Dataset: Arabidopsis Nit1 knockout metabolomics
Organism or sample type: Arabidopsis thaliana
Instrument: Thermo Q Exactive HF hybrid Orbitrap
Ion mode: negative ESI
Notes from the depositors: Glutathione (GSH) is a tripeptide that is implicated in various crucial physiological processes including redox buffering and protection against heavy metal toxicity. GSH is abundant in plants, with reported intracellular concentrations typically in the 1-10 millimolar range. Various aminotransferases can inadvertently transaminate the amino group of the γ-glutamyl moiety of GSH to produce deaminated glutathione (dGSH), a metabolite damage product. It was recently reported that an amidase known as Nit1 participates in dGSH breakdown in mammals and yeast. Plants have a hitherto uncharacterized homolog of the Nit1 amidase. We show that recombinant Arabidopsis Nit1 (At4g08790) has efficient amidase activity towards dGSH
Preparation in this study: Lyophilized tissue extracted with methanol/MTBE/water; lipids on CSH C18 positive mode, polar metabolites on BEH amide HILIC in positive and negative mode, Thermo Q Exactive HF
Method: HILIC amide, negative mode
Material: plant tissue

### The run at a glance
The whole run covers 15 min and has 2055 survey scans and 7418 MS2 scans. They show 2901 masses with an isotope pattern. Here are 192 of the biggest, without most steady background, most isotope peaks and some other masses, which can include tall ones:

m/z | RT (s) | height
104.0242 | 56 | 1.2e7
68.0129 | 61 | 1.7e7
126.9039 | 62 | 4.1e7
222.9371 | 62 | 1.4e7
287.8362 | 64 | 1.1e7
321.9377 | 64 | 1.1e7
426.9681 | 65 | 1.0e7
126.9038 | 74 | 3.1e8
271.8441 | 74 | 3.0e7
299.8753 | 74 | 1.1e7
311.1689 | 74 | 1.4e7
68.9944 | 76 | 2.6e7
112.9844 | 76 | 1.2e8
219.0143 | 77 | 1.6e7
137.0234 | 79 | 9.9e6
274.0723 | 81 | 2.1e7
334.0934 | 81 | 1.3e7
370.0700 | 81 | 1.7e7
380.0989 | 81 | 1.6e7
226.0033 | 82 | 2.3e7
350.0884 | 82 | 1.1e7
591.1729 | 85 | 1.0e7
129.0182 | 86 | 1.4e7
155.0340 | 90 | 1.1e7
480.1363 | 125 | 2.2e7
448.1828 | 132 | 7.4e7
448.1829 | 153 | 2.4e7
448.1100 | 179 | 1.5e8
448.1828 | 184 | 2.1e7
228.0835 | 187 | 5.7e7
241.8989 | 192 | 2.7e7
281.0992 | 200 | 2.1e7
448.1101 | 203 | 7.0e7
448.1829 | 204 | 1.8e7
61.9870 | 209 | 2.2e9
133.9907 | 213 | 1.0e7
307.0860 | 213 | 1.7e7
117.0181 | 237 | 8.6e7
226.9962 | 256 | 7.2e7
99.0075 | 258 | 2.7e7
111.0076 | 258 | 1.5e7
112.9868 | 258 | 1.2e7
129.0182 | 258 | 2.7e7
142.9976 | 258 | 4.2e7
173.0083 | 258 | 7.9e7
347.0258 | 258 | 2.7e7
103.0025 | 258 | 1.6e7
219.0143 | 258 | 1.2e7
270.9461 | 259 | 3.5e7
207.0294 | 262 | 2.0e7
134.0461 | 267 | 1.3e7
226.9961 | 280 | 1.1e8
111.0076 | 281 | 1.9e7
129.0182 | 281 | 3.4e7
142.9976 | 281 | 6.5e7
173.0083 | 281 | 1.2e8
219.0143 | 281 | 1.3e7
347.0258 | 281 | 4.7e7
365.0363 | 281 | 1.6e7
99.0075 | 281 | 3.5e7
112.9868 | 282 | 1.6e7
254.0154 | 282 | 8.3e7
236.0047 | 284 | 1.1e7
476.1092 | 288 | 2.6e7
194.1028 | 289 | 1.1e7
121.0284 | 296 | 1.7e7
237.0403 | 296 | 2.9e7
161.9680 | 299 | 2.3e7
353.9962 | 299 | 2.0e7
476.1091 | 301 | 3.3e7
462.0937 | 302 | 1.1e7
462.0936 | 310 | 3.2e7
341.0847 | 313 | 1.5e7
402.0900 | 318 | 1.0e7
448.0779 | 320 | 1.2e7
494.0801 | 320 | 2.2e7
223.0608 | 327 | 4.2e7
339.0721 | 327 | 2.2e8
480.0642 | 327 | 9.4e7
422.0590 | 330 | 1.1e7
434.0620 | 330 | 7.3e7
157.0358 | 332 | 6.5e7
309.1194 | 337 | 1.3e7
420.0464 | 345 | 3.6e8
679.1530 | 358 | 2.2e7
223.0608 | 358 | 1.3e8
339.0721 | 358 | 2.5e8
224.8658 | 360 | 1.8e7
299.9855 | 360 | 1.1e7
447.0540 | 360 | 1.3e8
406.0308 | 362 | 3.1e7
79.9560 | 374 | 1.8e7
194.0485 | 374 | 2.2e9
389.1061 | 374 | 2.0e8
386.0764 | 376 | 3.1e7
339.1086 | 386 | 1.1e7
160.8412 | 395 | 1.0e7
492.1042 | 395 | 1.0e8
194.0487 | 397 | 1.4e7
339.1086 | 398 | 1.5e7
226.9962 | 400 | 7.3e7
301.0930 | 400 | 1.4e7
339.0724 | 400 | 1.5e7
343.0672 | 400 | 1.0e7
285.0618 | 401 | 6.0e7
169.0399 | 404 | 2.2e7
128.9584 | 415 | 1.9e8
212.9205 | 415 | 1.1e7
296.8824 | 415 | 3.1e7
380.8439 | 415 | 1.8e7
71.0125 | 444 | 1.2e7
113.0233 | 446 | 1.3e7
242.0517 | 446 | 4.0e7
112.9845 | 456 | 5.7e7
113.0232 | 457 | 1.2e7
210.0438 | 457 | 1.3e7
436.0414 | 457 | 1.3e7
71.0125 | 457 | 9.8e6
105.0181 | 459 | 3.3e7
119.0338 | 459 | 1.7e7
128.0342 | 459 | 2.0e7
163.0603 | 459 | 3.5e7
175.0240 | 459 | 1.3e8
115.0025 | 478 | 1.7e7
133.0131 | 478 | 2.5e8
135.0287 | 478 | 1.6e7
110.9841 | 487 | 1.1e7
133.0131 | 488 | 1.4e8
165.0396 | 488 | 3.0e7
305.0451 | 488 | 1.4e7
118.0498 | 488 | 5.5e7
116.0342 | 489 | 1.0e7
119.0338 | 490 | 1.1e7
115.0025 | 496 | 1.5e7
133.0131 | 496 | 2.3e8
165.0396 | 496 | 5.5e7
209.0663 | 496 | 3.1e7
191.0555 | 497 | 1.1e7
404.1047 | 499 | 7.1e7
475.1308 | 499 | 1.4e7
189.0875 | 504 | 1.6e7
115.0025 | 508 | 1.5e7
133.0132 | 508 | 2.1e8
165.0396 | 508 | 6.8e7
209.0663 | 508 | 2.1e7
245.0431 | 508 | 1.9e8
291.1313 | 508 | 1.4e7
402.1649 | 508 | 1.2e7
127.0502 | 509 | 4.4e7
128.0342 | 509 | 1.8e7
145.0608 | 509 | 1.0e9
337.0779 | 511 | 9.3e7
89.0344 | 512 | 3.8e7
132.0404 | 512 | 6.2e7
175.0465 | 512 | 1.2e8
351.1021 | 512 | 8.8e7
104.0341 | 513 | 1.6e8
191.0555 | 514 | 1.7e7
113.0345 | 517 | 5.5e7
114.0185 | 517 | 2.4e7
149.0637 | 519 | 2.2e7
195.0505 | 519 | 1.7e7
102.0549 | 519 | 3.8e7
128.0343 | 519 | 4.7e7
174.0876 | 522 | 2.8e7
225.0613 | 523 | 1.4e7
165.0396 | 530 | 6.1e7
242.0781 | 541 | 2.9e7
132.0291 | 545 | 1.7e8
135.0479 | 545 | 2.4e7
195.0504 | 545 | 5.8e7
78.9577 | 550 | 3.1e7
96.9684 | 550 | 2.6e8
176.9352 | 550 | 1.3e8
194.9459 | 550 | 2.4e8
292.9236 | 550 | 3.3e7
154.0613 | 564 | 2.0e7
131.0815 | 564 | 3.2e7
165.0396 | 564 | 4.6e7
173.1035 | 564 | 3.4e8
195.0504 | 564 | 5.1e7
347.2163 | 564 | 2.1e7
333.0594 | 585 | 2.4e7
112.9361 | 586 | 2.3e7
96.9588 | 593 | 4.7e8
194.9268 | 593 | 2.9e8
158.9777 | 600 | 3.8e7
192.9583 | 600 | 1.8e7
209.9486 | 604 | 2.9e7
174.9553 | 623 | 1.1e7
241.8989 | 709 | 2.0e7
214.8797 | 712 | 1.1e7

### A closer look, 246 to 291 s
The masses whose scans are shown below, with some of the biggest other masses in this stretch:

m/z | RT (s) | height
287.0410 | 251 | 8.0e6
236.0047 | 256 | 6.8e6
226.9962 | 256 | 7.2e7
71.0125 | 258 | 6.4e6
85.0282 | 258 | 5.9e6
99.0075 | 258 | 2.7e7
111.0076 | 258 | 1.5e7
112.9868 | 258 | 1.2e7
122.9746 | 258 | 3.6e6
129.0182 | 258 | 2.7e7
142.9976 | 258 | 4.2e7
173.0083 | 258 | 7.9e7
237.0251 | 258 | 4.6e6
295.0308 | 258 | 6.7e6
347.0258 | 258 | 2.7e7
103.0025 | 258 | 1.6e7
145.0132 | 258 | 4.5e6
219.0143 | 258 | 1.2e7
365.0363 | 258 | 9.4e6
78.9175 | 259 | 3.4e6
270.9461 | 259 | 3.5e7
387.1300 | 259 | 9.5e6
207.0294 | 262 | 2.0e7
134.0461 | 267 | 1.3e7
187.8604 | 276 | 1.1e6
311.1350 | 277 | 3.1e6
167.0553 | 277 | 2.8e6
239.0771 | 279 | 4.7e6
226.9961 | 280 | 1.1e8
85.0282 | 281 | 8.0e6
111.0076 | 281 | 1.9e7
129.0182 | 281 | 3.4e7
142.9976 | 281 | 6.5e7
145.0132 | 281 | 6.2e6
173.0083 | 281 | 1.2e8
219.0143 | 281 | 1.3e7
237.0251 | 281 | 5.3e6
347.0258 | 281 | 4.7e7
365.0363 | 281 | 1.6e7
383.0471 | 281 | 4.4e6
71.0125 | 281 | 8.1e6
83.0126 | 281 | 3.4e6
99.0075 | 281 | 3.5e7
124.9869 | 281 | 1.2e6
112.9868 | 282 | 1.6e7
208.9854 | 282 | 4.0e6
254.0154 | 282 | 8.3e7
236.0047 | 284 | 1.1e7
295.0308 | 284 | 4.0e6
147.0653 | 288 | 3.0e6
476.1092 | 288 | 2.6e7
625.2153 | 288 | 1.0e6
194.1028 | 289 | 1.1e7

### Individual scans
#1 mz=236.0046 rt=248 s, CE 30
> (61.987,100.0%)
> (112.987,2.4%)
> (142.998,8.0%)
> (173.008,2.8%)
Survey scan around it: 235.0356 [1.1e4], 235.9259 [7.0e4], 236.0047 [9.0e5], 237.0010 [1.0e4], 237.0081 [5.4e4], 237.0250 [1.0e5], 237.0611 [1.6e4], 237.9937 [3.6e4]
Formula candidates: C6H6NO9-, score 0.51; C7H10NO4S2-, score 0.49.

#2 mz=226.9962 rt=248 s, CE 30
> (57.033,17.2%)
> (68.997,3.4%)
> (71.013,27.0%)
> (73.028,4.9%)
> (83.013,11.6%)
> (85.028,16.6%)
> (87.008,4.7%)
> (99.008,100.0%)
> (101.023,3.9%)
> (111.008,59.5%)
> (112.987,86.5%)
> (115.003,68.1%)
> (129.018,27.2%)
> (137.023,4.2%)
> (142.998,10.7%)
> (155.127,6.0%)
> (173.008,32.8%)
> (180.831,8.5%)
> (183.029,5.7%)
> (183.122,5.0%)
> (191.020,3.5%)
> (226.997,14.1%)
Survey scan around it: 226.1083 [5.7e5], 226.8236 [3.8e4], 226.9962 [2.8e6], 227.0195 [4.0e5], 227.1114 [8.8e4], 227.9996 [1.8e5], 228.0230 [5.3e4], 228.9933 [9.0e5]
Likely formula C6H9ClO7 ([M-H]-, ion C6H8ClO7-).
Possible structures (probability):
  8% O=C1OC(C(O)CO)C2(O)OC12O as [M+Cl]-
  7% 5-[(1S)-1,2-dihydroxyethyl]-4-hydroperoxyoxolane-2,3-dione, O=C1OC(C(O)CO)C(OO)C1=O as [M+Cl]-
  6% 5-[(1S)-1,2-dihydroxyethyl]-3,3-dihydroxyoxolane-2,4-dione, O=C1OC(C(O)CO)C(=O)C1(O)O as [M+Cl]-
  4% O=C(O)C(O)C(O)C(Cl)C(O)C(=O)O as [M-H]- (in silico)
  75% not listed
Peak formulas, by exact mass:
  226.997 C6H8ClO7- (precursor)
  173.008 C6H5O6-
  142.998 C5H3O5-
  129.018 C5H5O4-
  115.003 C4H3O4-
  112.987 C4HO4-
  111.008 C5H3O3-
  99.008 C4H3O3-
  87.008 C3H3O3-
  85.028 C4H5O2-
  83.013 C4H3O2-
  73.028 C3H5O2-
  71.013 C3H3O2-
  57.033 C3H5O-

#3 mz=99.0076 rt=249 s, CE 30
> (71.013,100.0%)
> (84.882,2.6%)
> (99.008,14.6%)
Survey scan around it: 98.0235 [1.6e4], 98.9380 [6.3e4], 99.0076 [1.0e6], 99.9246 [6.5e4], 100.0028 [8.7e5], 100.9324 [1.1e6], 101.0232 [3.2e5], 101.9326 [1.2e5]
Elutes with scan 2, which has this ion among its fragments, so it may be a piece broken off in the ion source. Without that clue: Ion formula C4H3O3-; adduct and structure open. A better scan would help confirm this.
Peak formulas, by exact mass:
  99.008 C4H3O3- (precursor)
  71.013 C3H3O2-

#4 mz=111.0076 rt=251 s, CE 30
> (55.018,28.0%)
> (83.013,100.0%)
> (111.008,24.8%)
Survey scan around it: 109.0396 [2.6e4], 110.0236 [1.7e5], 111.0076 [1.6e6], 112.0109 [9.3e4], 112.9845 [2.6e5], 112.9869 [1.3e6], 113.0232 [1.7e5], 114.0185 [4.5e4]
Comes out with scan 2, which has this ion among its fragments, so it may be a piece broken off in the ion source. Going by this scan only: Best ion formula, uncertain: C5H3O3-.
Possible structures for C5H4O3 [M-H]- (probability):
  17% 3-hydroxy-2H-pyran-2-one, O=c1occcc1O
  83% not listed
Peak formulas, by exact mass:
  111.008 C5H3O3- (precursor)
  83.013 C4H3O2-
  55.018 C3H3O-

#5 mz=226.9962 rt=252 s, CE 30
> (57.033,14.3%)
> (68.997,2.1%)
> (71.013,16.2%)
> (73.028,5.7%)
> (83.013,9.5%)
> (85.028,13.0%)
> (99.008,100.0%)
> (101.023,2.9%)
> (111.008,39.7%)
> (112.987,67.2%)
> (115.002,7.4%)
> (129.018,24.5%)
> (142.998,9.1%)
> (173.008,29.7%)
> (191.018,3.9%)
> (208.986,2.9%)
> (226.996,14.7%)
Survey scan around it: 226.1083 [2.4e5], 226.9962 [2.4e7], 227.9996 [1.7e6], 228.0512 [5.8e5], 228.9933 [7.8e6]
Likely formula C6H9ClO7 ([M-H]-, ion C6H8ClO7-).
Possible structures (probability):
  8% O=C1OC(C(O)CO)C2(O)OC12O as [M+Cl]-
  7% 5-[(1S)-1,2-dihydroxyethyl]-4-hydroperoxyoxolane-2,3-dione, O=C1OC(C(O)CO)C(OO)C1=O as [M+Cl]-
  6% 5-[(1S)-1,2-dihydroxyethyl]-3,3-dihydroxyoxolane-2,4-dione, O=C1OC(C(O)CO)C(=O)C1(O)O as [M+Cl]-
  4% O=C(O)C(O)C(O)C(Cl)C(O)C(=O)O as [M-H]- (in silico)
  75% not listed
Peak formulas, by exact mass:
  226.996 C6H8ClO7- (precursor)
  173.008 C6H5O6-
  142.998 C5H3O5-
  129.018 C5H5O4-
  115.002 C4H3O4-
  112.987 C4HO4-
  111.008 C5H3O3-
  99.008 C4H3O3-
  85.028 C4H5O2-
  83.013 C4H3O2-
  73.028 C3H5O2-
  71.013 C3H3O2-
  57.033 C3H5O-

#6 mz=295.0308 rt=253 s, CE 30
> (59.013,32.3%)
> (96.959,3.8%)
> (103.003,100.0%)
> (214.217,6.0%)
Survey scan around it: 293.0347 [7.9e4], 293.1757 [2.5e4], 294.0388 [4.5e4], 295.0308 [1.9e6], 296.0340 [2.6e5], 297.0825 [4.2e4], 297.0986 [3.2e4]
Best ion formula, uncertain: C9H11O11-. A better scan would help confirm this.
Possible structures for C9H12O11 [M-H]- (probability):
  19% O=C1OC(O)(CO)C(=O)OC(O)(CO)C(=O)OC1CO
  6% O=COC1OC(OC(C(=O)O)C(=O)O)C(O)C(O)C1O
  75% not listed
Peak formulas, by exact mass:
  103.003 C3H3O4-
  59.013 C2H3O2-

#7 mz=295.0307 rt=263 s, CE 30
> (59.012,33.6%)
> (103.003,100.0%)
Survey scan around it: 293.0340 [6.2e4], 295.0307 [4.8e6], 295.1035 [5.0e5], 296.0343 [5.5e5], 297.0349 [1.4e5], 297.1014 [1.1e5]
Best ion formula, uncertain: C9H11O11-.
Possible structures for C9H12O11 [M-H]- (probability):
  7% O=C1OC(O)(CO)C(=O)OC(O)(CO)C(=O)OC1CO
  7% O=COC1OC(OC(C(=O)O)C(=O)O)C(O)C(O)C1O
  86% not listed
Peak formulas, by exact mass:
  103.003 C3H3O4-
  59.012 C2H3O2-

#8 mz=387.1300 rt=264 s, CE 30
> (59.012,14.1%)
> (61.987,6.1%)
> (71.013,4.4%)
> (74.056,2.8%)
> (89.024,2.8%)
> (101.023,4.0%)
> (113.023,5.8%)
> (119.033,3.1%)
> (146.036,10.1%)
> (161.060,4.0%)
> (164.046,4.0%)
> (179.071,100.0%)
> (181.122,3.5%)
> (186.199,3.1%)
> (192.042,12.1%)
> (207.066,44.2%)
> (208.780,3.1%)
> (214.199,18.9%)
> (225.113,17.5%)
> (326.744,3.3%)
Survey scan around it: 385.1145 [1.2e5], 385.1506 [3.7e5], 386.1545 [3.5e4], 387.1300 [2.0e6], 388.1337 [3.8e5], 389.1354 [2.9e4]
Likely formula C17H24O10 ([M-H]-, ion C17H23O10-).
Peak formulas, by exact mass:
  225.113 C12H17O4-
  207.066 C11H11O4-
  179.071 C10H11O3-
  161.060 C10H9O2-
  113.023 C5H5O3-
  101.023 C4H5O3-
  71.013 C3H3O2-
  59.012 C2H3O2-

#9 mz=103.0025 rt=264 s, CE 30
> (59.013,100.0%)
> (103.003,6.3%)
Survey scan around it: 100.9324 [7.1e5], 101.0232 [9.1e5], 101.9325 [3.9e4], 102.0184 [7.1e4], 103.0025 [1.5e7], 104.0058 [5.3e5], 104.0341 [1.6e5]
Best ion formula, uncertain: C3H3O4-. May be an in-source fragment.
Peak formulas, by exact mass:
  103.003 C3H3O4- (precursor)
  59.013 C2H3O2-

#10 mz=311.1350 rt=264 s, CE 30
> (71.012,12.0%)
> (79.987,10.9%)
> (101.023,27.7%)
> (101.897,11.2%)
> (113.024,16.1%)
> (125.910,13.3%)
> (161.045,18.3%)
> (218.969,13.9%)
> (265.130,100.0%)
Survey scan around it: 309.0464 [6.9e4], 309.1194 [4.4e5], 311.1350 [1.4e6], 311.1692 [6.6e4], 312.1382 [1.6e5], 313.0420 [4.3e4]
Best ion formula, uncertain: C12H23O9-. A better scan would help confirm this.

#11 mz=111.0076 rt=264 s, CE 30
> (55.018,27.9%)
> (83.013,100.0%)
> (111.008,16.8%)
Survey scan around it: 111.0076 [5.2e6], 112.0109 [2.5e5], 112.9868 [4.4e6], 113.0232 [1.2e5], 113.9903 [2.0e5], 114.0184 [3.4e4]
This mass peaks at the same time as that of scan 2, whose fragments include this mass, so it may be a piece formed before the scan. From this scan alone: Likely formula C5H4O3 ([M-H]-, ion C5H3O3-). A better scan would help confirm this.
Peak formulas, by exact mass:
  111.008 C5H3O3- (precursor)
  83.013 C4H3O2-
  55.018 C3H3O-

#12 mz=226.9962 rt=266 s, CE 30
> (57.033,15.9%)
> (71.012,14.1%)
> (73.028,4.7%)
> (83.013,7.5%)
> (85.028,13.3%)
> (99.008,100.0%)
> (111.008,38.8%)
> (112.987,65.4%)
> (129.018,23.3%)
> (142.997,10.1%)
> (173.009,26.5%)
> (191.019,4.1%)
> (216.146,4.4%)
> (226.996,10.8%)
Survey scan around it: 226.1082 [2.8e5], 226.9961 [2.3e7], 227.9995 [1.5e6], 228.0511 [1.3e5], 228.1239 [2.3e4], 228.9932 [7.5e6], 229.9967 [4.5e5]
Likely formula C6H9ClO7 ([M-H]-, ion C6H8ClO7-).
Possible structures (probability):
  8% O=C1OC(C(O)CO)C2(O)OC12O as [M+Cl]-
  7% 5-[(1S)-1,2-dihydroxyethyl]-4-hydroperoxyoxolane-2,3-dione, O=C1OC(C(O)CO)C(OO)C1=O as [M+Cl]-
  6% 5-[(1S)-1,2-dihydroxyethyl]-3,3-dihydroxyoxolane-2,4-dione, O=C1OC(C(O)CO)C(=O)C1(O)O as [M+Cl]-
  4% O=C(O)C(O)C(O)C(Cl)C(O)C(=O)O as [M-H]- (in silico)
  75% not listed
Peak formulas, by exact mass:
  226.996 C6H8ClO7- (precursor)
  191.019 C6H7O7-
  173.009 C6H5O6-
  142.997 C5H3O5-
  129.018 C5H5O4-
  112.987 C4HO4-
  111.008 C5H3O3-
  99.008 C4H3O3-
  85.028 C4H5O2-
  83.013 C4H3O2-
  73.028 C3H5O2-
  71.012 C3H3O2-
  57.033 C3H5O-

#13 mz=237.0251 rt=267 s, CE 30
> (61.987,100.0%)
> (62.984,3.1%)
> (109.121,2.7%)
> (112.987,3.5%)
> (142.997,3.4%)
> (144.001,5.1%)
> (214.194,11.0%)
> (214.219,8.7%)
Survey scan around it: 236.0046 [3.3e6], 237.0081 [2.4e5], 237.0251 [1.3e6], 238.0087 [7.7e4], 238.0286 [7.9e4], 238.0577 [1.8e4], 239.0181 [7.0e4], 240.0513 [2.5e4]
Reads as inorganic or metal-containing ion.

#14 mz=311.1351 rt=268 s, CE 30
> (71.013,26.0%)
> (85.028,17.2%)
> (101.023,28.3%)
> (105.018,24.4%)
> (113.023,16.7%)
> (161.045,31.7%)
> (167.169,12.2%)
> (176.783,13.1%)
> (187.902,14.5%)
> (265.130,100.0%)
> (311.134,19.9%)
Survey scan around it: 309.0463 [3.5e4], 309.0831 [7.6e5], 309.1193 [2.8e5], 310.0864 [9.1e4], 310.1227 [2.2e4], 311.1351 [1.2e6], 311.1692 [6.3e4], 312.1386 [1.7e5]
Ion formula C12H23O9-; adduct and structure open.
Peak formulas, by exact mass:
  311.134 C12H23O9- (precursor)
  161.045 C6H9O5-
  113.023 C5H5O3-
  105.018 C3H5O4-
  101.023 C4H5O3-
  85.028 C4H5O2-
  71.013 C3H3O2-

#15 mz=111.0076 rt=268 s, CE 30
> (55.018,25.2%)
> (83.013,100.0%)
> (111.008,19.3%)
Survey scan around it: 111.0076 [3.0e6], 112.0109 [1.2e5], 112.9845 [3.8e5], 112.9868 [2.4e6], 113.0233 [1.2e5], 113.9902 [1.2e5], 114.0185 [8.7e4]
This mass peaks at the same time as that of scan 2, whose fragments include this mass, so it may be a piece broken off in the ion source. Going by this scan only: Likely formula C5H4O3 ([M-H]-, ion C5H3O3-). A better scan would help confirm this.
Peak formulas, by exact mass:
  111.008 C5H3O3- (precursor)
  83.013 C4H3O2-
  55.018 C3H3O-

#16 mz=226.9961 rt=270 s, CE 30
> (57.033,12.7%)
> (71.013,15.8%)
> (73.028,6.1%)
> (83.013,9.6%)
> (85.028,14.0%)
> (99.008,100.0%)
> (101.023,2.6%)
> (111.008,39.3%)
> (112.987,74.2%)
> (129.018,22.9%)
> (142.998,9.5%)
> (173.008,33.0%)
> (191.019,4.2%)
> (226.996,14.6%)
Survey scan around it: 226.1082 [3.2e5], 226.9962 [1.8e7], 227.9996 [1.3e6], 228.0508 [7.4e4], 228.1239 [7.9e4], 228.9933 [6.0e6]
Likely formula C6H9ClO7 ([M-H]-, ion C6H8ClO7-).
Possible structures (probability):
  8% O=C1OC(C(O)CO)C2(O)OC12O as [M+Cl]-
  7% 5-[(1S)-1,2-dihydroxyethyl]-4-hydroperoxyoxolane-2,3-dione, O=C1OC(C(O)CO)C(OO)C1=O as [M+Cl]-
  6% 5-[(1S)-1,2-dihydroxyethyl]-3,3-dihydroxyoxolane-2,4-dione, O=C1OC(C(O)CO)C(=O)C1(O)O as [M+Cl]-
  4% O=C(O)C(O)C(O)C(Cl)C(O)C(=O)O as [M-H]- (in silico)
  75% not listed
Peak formulas, by exact mass:
  226.996 C6H8ClO7- (precursor)
  191.019 C6H7O7-
  173.008 C6H5O6-
  142.998 C5H3O5-
  129.018 C5H5O4-
  112.987 C4HO4-
  111.008 C5H3O3-
  99.008 C4H3O3-
  85.028 C4H5O2-
  83.013 C4H3O2-
  73.028 C3H5O2-
  71.013 C3H3O2-
  57.033 C3H5O-

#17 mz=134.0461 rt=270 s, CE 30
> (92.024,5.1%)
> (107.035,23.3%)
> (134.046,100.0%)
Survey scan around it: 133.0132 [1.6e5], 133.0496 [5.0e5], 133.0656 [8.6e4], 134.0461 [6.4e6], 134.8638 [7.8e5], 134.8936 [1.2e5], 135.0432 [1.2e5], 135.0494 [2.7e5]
Tentatively Adenine, Nc1nc[nH]c2ncnc1-2 (C5H5N5, [M-H]-). A better scan would help confirm this.
Possible structures for C5H5N5 [M-H]- (probability):
  64% Adenine, Nc1nc[nH]c2ncnc1-2
  5% 3H-imidazo[4,5-b]pyrazin-5-amine, Nc1cnc2nc[nH]c2n1
  4% 2-Aminopurine, Nc1ncc2[nH]cnc2n1
  4% 4-amino-1H-imidazole-5-carboximidoyl isocyanide, [C-]#[N+]C(=N)c1[nH]cnc1N
  23% not listed
Peak formulas, by exact mass:
  134.046 C5H4N5- (precursor)
  107.035 C4H3N4-
  92.024 C4H2N3-

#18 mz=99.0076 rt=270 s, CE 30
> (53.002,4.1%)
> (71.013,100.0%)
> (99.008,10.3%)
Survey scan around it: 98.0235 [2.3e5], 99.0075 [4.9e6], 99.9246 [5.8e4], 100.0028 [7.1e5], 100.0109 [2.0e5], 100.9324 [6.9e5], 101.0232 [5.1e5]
This mass peaks at the same time as that of scan 2, whose fragments include this mass, so it may be a piece formed before the scan. Without that clue: Ion formula C4H3O3-; adduct and structure open. A better scan would help confirm this.
Peak formulas, by exact mass:
  99.008 C4H3O3- (precursor)
  71.013 C3H3O2-
  53.002 C3HO-

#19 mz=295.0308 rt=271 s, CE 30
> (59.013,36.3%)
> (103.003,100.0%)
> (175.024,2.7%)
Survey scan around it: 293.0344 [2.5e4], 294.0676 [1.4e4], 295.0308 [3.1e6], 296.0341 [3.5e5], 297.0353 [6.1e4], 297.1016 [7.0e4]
Best ion formula, uncertain: C9H11O11-. A better scan would help confirm this.
Possible structures for C9H12O11 [M-H]- (probability):
  10% O=C1OC(O)(CO)C(=O)OC(O)(CO)C(=O)OC1CO
  5% O=COC1OC(OC(C(=O)O)C(=O)O)C(O)C(O)C1O
  85% not listed
Peak formulas, by exact mass:
  103.003 C3H3O4-
  59.013 C2H3O2-

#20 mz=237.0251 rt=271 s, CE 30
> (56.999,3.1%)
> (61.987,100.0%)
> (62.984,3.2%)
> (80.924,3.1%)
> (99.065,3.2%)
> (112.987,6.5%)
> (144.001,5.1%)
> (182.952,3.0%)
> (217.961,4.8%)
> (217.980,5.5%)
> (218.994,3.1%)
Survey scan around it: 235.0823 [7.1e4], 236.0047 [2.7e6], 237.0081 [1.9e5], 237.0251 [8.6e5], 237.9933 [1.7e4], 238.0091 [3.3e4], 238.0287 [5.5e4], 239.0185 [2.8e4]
Reads as inorganic or metal-containing ion.

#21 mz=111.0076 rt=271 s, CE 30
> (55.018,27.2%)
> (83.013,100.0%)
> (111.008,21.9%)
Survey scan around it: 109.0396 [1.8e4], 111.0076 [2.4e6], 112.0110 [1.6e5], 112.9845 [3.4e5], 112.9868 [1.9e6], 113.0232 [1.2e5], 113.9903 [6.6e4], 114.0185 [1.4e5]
This mass peaks at the same time as that of scan 2, whose fragments include this mass, so it may be a piece broken off in the ion source. Going by this scan only: Likely formula C5H4O3 ([M-H]-, ion C5H3O3-).
Possible structures for C5H4O3 [M-H]- (probability):
  17% 3-hydroxy-2H-pyran-2-one, O=c1occcc1O
  3% 3-Hydroxy-4H-pyran-4-one, O=c1ccocc1O
  80% not listed
Peak formulas, by exact mass:
  111.008 C5H3O3- (precursor)
  83.013 C4H3O2-
  55.018 C3H3O-

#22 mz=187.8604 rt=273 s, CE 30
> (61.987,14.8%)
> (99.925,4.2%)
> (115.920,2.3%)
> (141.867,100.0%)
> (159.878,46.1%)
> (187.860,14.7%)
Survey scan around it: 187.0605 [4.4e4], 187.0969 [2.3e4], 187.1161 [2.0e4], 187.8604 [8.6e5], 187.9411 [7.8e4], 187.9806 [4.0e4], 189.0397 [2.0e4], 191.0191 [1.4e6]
Reads as inorganic or metal-containing ion.

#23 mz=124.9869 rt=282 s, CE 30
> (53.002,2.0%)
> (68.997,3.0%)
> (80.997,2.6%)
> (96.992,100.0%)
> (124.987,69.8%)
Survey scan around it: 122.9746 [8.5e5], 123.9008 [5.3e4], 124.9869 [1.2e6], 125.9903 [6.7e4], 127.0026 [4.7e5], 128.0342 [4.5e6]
Likely formula C5H2O4 ([M-H]-, ion C5HO4-).
Possible structures for C5H2O4 [M-H]- (probability):
  16% 4,5-dioxofuran-3-carbaldehyde, O=CC1=COC(=O)C1=O
  84% not listed
Peak formulas, by exact mass:
  124.987 C5HO4- (precursor)
  96.992 C4HO3-

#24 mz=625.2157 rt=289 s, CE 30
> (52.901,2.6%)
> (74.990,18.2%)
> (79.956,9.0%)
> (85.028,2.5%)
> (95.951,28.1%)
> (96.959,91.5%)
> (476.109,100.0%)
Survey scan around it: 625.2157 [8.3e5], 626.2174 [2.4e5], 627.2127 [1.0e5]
Formula C33H36F2N2O6S ([M-H]-), rings plus double bonds: 16. No structure assigned.
Peak formulas, by exact mass:
  96.959 HO4S-

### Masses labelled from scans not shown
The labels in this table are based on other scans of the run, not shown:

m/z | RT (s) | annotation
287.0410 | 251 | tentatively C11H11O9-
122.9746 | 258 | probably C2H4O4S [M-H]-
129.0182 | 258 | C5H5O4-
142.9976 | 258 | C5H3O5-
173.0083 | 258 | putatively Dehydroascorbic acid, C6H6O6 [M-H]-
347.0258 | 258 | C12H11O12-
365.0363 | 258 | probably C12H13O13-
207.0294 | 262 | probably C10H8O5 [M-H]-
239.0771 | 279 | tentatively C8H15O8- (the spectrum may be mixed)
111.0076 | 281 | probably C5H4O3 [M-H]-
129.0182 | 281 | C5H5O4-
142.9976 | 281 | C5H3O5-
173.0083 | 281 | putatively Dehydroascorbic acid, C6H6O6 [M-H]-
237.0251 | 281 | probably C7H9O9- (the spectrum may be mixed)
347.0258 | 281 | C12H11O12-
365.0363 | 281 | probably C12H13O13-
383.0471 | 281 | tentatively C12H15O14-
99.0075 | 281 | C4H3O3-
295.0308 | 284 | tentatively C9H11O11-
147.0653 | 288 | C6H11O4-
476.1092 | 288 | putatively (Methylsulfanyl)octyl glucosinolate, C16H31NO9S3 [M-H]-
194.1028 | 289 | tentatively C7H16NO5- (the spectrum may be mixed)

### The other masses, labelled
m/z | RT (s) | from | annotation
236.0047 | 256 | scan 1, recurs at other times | not assigned (perhaps background, or a peak's tail)
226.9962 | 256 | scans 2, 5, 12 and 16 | probably C6H9ClO7 [M-H]-
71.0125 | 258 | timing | probably an in-source fragment of the molecule that gives 99.0075 (C4H3O3-)
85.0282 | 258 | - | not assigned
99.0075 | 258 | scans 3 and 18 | probably C4H3O3-
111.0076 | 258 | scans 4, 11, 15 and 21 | probably C5H4O3 [M-H]-
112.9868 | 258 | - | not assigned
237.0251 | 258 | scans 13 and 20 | probably an inorganic or metal-containing ion
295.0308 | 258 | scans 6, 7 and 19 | tentatively C9H11O11-
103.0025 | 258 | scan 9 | tentatively C3H3O4-
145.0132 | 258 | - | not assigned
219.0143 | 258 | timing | probably [M+HCOO]- of the molecule that gives 173.0083 (putatively Dehydroascorbic acid)
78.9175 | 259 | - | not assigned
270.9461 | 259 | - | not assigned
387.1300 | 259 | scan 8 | probably C17H24O10 [M-H]-
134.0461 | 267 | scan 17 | tentatively Adenine, C5H5N5 [M-H]-
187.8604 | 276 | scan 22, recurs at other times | probably an inorganic or metal-containing ion (perhaps background, or a peak's tail)
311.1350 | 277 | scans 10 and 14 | tentatively C12H23O9-
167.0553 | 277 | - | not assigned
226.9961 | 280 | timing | probably [M+Cl]- of the molecule that gives 237.0251 (C6H8O7)
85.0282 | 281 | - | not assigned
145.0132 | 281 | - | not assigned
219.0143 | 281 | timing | probably [M+HCOO]- of the molecule that gives 173.0083 (putatively Dehydroascorbic acid)
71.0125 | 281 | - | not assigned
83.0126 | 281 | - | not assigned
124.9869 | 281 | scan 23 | probably C5H2O4 [M-H]-
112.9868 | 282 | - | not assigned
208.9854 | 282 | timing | probably [M+Cl]- of the molecule that gives 173.0083 (putatively Dehydroascorbic acid)
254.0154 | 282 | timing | probably [M+NO3]- of the molecule that gives 237.0251 (C6H8O7)
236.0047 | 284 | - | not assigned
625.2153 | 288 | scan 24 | probably C33H36F2N2O6S [M-H]-

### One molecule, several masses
- At 258 s, 2 masses probably come from one molecule, putatively Dehydroascorbic acid (C6H6O6): 173.0083 [M-H]- and 219.0143 [M+HCOO]-.
- At 281 s, 3 masses probably come from one molecule, putatively Dehydroascorbic acid (C6H6O6): 173.0083 [M-H]-, 219.0143 [M+HCOO]- and 208.9854 [M+Cl]-.
- At 281 s, 3 masses probably come from one molecule, C6H8O7: 237.0251 [M+HCOO]-, 226.9961 [M+Cl]- and 254.0154 [M+NO3]-.